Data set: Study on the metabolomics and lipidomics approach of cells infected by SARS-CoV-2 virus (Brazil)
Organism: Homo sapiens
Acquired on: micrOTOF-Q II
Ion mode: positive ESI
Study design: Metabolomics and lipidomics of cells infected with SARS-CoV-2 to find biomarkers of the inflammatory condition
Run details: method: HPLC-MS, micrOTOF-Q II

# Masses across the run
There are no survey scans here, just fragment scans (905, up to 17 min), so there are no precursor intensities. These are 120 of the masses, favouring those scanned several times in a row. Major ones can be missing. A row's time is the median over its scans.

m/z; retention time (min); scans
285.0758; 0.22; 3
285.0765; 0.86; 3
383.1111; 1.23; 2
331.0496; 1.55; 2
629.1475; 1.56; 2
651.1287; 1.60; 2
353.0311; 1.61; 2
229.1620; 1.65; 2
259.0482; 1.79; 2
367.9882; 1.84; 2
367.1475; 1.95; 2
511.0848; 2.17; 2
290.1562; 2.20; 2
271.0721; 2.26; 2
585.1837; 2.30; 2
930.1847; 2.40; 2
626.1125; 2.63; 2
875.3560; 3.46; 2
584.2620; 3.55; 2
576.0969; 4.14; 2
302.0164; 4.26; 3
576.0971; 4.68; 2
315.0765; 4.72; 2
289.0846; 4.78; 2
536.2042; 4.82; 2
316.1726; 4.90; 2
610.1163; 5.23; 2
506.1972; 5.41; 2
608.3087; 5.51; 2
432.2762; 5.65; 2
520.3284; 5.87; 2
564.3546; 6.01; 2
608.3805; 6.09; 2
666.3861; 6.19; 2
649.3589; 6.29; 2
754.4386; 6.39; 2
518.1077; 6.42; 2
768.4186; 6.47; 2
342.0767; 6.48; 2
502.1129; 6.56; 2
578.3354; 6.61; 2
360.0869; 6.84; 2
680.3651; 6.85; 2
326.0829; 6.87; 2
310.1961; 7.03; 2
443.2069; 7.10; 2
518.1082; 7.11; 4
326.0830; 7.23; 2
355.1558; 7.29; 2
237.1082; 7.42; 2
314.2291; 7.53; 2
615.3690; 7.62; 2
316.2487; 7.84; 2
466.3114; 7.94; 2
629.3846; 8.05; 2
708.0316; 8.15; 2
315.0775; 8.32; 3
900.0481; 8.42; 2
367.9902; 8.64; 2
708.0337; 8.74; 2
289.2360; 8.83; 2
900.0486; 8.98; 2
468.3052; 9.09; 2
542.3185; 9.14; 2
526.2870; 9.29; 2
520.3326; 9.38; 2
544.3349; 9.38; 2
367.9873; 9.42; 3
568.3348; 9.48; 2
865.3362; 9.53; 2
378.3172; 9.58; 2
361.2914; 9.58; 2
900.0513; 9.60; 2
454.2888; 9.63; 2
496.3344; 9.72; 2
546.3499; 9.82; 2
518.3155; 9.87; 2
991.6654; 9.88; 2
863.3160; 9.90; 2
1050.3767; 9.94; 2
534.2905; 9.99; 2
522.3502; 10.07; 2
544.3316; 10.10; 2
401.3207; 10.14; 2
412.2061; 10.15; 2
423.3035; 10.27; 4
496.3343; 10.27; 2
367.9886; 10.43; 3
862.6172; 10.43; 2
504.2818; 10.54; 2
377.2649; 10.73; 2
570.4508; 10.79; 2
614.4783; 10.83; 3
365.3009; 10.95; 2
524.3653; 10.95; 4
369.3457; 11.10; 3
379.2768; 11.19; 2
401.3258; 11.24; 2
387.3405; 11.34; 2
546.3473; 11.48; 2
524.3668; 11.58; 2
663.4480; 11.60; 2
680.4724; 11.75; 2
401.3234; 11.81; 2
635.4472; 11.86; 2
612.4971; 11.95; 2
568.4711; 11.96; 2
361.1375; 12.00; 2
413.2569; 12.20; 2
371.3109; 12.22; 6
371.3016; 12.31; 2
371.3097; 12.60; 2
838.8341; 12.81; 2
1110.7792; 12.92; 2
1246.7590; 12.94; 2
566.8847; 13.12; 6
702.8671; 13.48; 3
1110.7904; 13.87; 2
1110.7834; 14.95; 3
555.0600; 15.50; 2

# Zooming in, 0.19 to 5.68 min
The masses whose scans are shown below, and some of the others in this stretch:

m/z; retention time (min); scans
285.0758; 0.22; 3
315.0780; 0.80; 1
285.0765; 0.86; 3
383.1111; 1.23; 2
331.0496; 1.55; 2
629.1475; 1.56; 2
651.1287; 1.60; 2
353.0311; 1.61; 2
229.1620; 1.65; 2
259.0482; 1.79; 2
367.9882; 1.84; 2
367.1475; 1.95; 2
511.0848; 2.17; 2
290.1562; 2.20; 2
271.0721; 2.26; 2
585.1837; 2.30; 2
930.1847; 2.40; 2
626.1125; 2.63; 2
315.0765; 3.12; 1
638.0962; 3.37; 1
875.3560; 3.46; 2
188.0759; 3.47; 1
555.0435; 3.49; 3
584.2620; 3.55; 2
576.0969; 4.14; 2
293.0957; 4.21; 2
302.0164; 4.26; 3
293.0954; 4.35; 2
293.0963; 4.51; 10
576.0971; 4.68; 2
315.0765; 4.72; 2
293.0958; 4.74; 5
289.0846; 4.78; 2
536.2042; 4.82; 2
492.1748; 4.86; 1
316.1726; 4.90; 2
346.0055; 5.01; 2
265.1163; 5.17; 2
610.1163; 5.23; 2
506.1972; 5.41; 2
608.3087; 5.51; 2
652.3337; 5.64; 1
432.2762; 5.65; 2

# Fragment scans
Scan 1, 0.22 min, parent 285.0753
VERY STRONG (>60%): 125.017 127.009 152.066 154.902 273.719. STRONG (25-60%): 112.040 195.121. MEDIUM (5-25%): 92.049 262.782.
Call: Low-mass fragments fit 112.040 C5H6NO2+, 92.049 C6H6N+.

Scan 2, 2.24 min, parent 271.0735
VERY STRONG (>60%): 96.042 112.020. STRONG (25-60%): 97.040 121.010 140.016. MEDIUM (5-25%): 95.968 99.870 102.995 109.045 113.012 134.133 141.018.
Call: Best ion formula, uncertain: C11H15N2O4S+.

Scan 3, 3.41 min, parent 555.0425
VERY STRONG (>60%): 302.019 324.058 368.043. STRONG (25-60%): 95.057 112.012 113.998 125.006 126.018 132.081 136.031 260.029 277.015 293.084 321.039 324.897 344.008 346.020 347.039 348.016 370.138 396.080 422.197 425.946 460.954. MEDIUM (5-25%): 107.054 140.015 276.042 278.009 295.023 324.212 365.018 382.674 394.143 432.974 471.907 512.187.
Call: Low-mass fragments fit 132.081 C9H10N+, 126.018 C5H4NO3+.

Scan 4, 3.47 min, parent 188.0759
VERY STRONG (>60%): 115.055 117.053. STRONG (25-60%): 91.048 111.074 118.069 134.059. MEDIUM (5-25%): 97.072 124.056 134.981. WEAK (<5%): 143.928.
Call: Low-mass fragments fit 117.053 C5H9O3+.

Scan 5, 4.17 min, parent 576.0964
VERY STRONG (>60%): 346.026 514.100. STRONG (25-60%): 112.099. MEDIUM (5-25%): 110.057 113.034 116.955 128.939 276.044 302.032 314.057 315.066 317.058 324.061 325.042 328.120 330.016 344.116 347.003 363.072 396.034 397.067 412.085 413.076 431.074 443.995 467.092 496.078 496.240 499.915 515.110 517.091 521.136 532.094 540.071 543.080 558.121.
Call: Neutral losses: C6H12O6 to 396.034. Low-mass fragments fit 113.034 C4H5N2O2+.

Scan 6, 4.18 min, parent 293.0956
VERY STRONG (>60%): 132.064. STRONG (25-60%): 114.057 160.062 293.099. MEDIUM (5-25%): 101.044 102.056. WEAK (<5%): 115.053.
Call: C10H16N2O8, seen as [M+H]+; assigned to EDTA, O=C(O)CN(CCN(CC(=O)O)CC(=O)O)CC(=O)O.
Possible structures for C10H16N2O8 [M+H]+ (probability):
  EDTA, O=C(O)CN(CCN(CC(=O)O)CC(=O)O)CC(=O)O (0.94)
  other (0.06)
Peak formulas, by exact mass:
  102.056 C4H8NO2+ (C6H9NO6 lost)
  115.053 C9H7+
  132.064 C5H10NO3+ (C5H7NO5 lost)
  160.062 C9H8N2O+•
  293.099 C10H17N2O8+ (precursor)

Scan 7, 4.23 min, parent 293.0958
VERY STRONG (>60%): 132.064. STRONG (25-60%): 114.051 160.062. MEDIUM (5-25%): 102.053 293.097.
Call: EDTA, C10H16N2O8, [M+H]+, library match (level 2). SMILES O=C(O)CN(CCN(CC(=O)O)CC(=O)O)CC(=O)O.
Peak formulas, by exact mass:
  132.064 C5H10NO3+ (C5H7NO5 lost)
  160.062 C9H8N2O+•
  293.097 C10H17N2O8+ (precursor)

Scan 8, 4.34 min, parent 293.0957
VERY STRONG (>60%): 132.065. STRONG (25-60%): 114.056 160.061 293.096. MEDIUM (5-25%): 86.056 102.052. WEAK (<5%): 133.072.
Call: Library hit: EDTA; C10H16N2O8; [M+H]+; O=C(O)CN(CCN(CC(=O)O)CC(=O)O)CC(=O)O.
Peak formulas, by exact mass:
  132.065 C5H10NO3+ (C5H7NO5 lost)
  293.096 C10H17N2O8+ (precursor)

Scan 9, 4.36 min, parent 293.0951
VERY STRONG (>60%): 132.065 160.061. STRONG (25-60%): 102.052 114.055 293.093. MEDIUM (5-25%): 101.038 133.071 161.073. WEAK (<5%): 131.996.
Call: C10H16N2O8, seen as [M+H]+; assigned to EDTA, O=C(O)CN(CCN(CC(=O)O)CC(=O)O)CC(=O)O.
Possible structures for C10H16N2O8 [M+H]+ (probability):
  EDTA, O=C(O)CN(CCN(CC(=O)O)CC(=O)O)CC(=O)O (0.93)
  other (0.07)
Peak formulas, by exact mass:
  101.038 C8H5+
  114.055 C5H8NO2+ (C5H9NO6 lost)
  132.065 C5H10NO3+ (C5H7NO5 lost)
  160.061 C6H10NO4+ from *CCN(CC(=O)O)CC(=O)O

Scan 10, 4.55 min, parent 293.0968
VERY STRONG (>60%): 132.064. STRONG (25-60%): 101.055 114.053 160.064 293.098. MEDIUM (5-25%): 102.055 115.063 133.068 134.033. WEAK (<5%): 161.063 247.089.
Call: C10H16N2O8, seen as [M+H]+; assigned to EDTA, O=C(O)CN(CCN(CC(=O)O)CC(=O)O)CC(=O)O. Likely class: Carboxylic acids and derivatives.
Possible structures for C10H16N2O8 [M+H]+ (probability):
  EDTA, O=C(O)CN(CCN(CC(=O)O)CC(=O)O)CC(=O)O (0.91)
  other (0.09)
Peak formulas, by exact mass:
  102.055 C4H8NO2+ (C6H9NO6 lost)
  114.053 C5H8NO2+ (C5H9NO6 lost)
  132.064 C5H10NO3+ (C5H7NO5 lost)
  293.098 C10H17N2O8+ (precursor)

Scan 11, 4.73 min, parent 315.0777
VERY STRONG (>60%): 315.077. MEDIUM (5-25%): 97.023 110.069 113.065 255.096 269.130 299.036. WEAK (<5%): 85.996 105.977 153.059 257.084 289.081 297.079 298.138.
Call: Ion formula C10H16N2NaO8+; adduct and structure open. This ion alone may not settle the call.

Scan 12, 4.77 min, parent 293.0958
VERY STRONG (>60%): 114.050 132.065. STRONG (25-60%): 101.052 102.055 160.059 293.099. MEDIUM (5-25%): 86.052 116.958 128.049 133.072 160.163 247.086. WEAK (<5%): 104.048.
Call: C10H16N2O8, seen as [M+H]+; assigned to EDTA, O=C(O)CN(CCN(CC(=O)O)CC(=O)O)CC(=O)O.
Possible structures for C10H16N2O8 [M+H]+ (probability):
  EDTA, O=C(O)CN(CCN(CC(=O)O)CC(=O)O)CC(=O)O (0.91)
  other (0.09)
Peak formulas, by exact mass:
  102.055 C4H8NO2+ (C6H9NO6 lost)
  104.048 C7H6N+
  128.049 C9H6N+
  132.065 C5H10NO3+ (C5H7NO5 lost)
  160.059 C6H10NO4+ from *CCN(CC(=O)O)CC(=O)O
  293.099 C10H17N2O8+ (precursor)

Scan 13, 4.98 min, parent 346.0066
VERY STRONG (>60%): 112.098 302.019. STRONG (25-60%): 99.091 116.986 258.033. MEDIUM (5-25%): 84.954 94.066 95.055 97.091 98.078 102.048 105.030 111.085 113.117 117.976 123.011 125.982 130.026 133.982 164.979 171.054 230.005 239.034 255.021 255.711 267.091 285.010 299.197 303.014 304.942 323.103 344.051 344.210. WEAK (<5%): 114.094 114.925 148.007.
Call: Neutral losses: CO2 to 302.019. Low-mass fragments fit 99.091 C5H11N2+, 94.066 C6H8N+.

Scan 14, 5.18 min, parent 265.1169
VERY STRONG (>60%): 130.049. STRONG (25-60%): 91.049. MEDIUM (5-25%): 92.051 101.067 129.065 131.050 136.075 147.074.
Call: Likely formula C13H16N2O4 ([M+H]+, ion C13H17N2O4+).
Possible structures for C13H16N2O4 [M+H]+ (probability):
  Phenylacetylglutamine, NC(=O)CCC(NC(=O)Cc1ccccc1)C(=O)O (0.34)
  other (0.66)
Peak formulas, by exact mass:
  91.049 C2H7N2O2+ (C11H10O2 lost)
  129.065 C5H9N2O2+ (C8H8O2 lost)
  130.049 C5H8NO3+ (C8H9NO lost)
  136.075 C8H10NO+ (C5H7NO3 lost)

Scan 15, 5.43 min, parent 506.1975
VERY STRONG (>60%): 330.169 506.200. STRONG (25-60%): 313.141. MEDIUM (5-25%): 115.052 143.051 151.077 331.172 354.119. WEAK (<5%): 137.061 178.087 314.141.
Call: Likely formula C25H31NO10 ([M+H]+, ion C25H32NO10+). Likely class: Isoquinolines and derivatives.
Peak formulas, by exact mass:
  178.087 C10H12NO2+
  313.141 C19H21O4+ (C6H11NO6 lost)
  314.141 C11H24NO9+ (C14H8O lost)
  330.169 C19H24NO4+ (C6H8O6 lost)
  354.119 C16H20NO8+ (C9H12O2 lost)
  506.200 C25H32NO10+ (precursor)

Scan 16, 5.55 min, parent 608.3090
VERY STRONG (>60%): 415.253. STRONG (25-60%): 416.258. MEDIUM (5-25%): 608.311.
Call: Likely formula C24H46O16 ([M+NH4]+, ion C24H50NO16+).
Possible structures for C24H46O16 [M+NH4]+ (probability):
  O=C(O)C1OC(OCCOCCOCCOCCOCCOCCOCCOCCOCCO)C(O)C(O)C1O (in silico) (0.19)
  other (0.81)
Peak formulas, by exact mass:
  415.253 C18H39O10+ (C6H11NO6 lost)
  608.311 C24H50NO16+ (precursor)

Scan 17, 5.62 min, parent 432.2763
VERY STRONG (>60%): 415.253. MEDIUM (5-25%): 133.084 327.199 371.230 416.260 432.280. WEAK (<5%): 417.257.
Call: [M+NH4]+ of C18H38O10, probably Nonaethylene glycol, OCCOCCOCCOCCOCCOCCOCCOCCOCCO.
Possible structures for C18H38O10 [M+NH4]+ (probability):
  Nonaethylene glycol, OCCOCCOCCOCCOCCOCCOCCOCCOCCO (0.84)
  other (0.16)
Peak formulas, by exact mass:
  133.084 C6H13O3+ from *CCOCCOCCO
  327.199 C14H31O8+ from *OCCOCCOCCOCCOCCOCCOCCO
  415.253 C18H39O10+ (NH3 lost)
  432.280 C18H42NO10+ (precursor)

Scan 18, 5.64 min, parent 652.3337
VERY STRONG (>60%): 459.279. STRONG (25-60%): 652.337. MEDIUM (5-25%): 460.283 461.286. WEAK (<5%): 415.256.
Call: Likely formula C26H50O17 ([M+NH4]+, ion C26H54NO17+).
Possible structures for C26H50O17 [M+NH4]+ (probability):
  O=C(O)C1OC(OCCOCCOCCOCCOCCOCCOCCOCCOCCOCCO)C(O)C(O)C1O (in silico) (0.20)
  other (0.80)
Peak formulas, by exact mass:
  459.279 C20H43O11+ (C6H11NO6 lost)
  652.337 C26H54NO17+ (precursor)

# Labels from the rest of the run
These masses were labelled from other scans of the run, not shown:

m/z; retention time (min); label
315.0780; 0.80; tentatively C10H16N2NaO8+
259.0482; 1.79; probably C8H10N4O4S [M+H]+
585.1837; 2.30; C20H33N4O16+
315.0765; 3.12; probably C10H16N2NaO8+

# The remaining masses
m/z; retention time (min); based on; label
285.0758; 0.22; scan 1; unlabelled
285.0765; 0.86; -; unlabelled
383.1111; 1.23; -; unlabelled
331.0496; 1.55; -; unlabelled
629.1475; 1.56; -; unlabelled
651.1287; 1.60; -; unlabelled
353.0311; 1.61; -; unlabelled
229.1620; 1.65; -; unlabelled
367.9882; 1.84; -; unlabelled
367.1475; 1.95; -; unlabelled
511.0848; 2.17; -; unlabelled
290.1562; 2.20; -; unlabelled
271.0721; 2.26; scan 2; tentatively C11H15N2O4S+
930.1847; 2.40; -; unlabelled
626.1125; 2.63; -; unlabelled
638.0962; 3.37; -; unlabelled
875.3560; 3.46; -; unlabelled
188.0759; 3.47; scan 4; unlabelled
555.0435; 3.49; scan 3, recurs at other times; unlabelled (perhaps background, or a peak's tail)
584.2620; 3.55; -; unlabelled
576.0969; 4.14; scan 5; unlabelled
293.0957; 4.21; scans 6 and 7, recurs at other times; EDTA, C10H16N2O8 [M+H]+, usually a lab contaminant (perhaps background, or a peak's tail)
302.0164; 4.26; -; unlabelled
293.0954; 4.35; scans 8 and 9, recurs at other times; putatively EDTA, C10H16N2O8 [M+H]+, usually a lab contaminant (perhaps background, or a peak's tail)
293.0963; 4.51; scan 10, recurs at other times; EDTA, C10H16N2O8 [M+H]+, usually a lab contaminant (perhaps background, or a peak's tail)
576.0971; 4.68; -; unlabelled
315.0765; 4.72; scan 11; probably C10H16N2NaO8+
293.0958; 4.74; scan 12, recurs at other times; EDTA, C10H16N2O8 [M+H]+, usually a lab contaminant (perhaps background, or a peak's tail)
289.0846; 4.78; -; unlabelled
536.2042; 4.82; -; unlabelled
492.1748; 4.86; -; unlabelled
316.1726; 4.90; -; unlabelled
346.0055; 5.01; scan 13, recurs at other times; unlabelled (perhaps background, or a peak's tail)
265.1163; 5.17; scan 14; probably C13H16N2O4 [M+H]+
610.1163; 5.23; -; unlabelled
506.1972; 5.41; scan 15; probably C25H31NO10 [M+H]+
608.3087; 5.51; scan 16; probably C24H46O16 [M+NH4]+
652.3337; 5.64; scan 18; probably C26H50O17 [M+NH4]+
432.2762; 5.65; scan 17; likely Nonaethylene glycol, C18H38O10 [M+NH4]+, usually a lab contaminant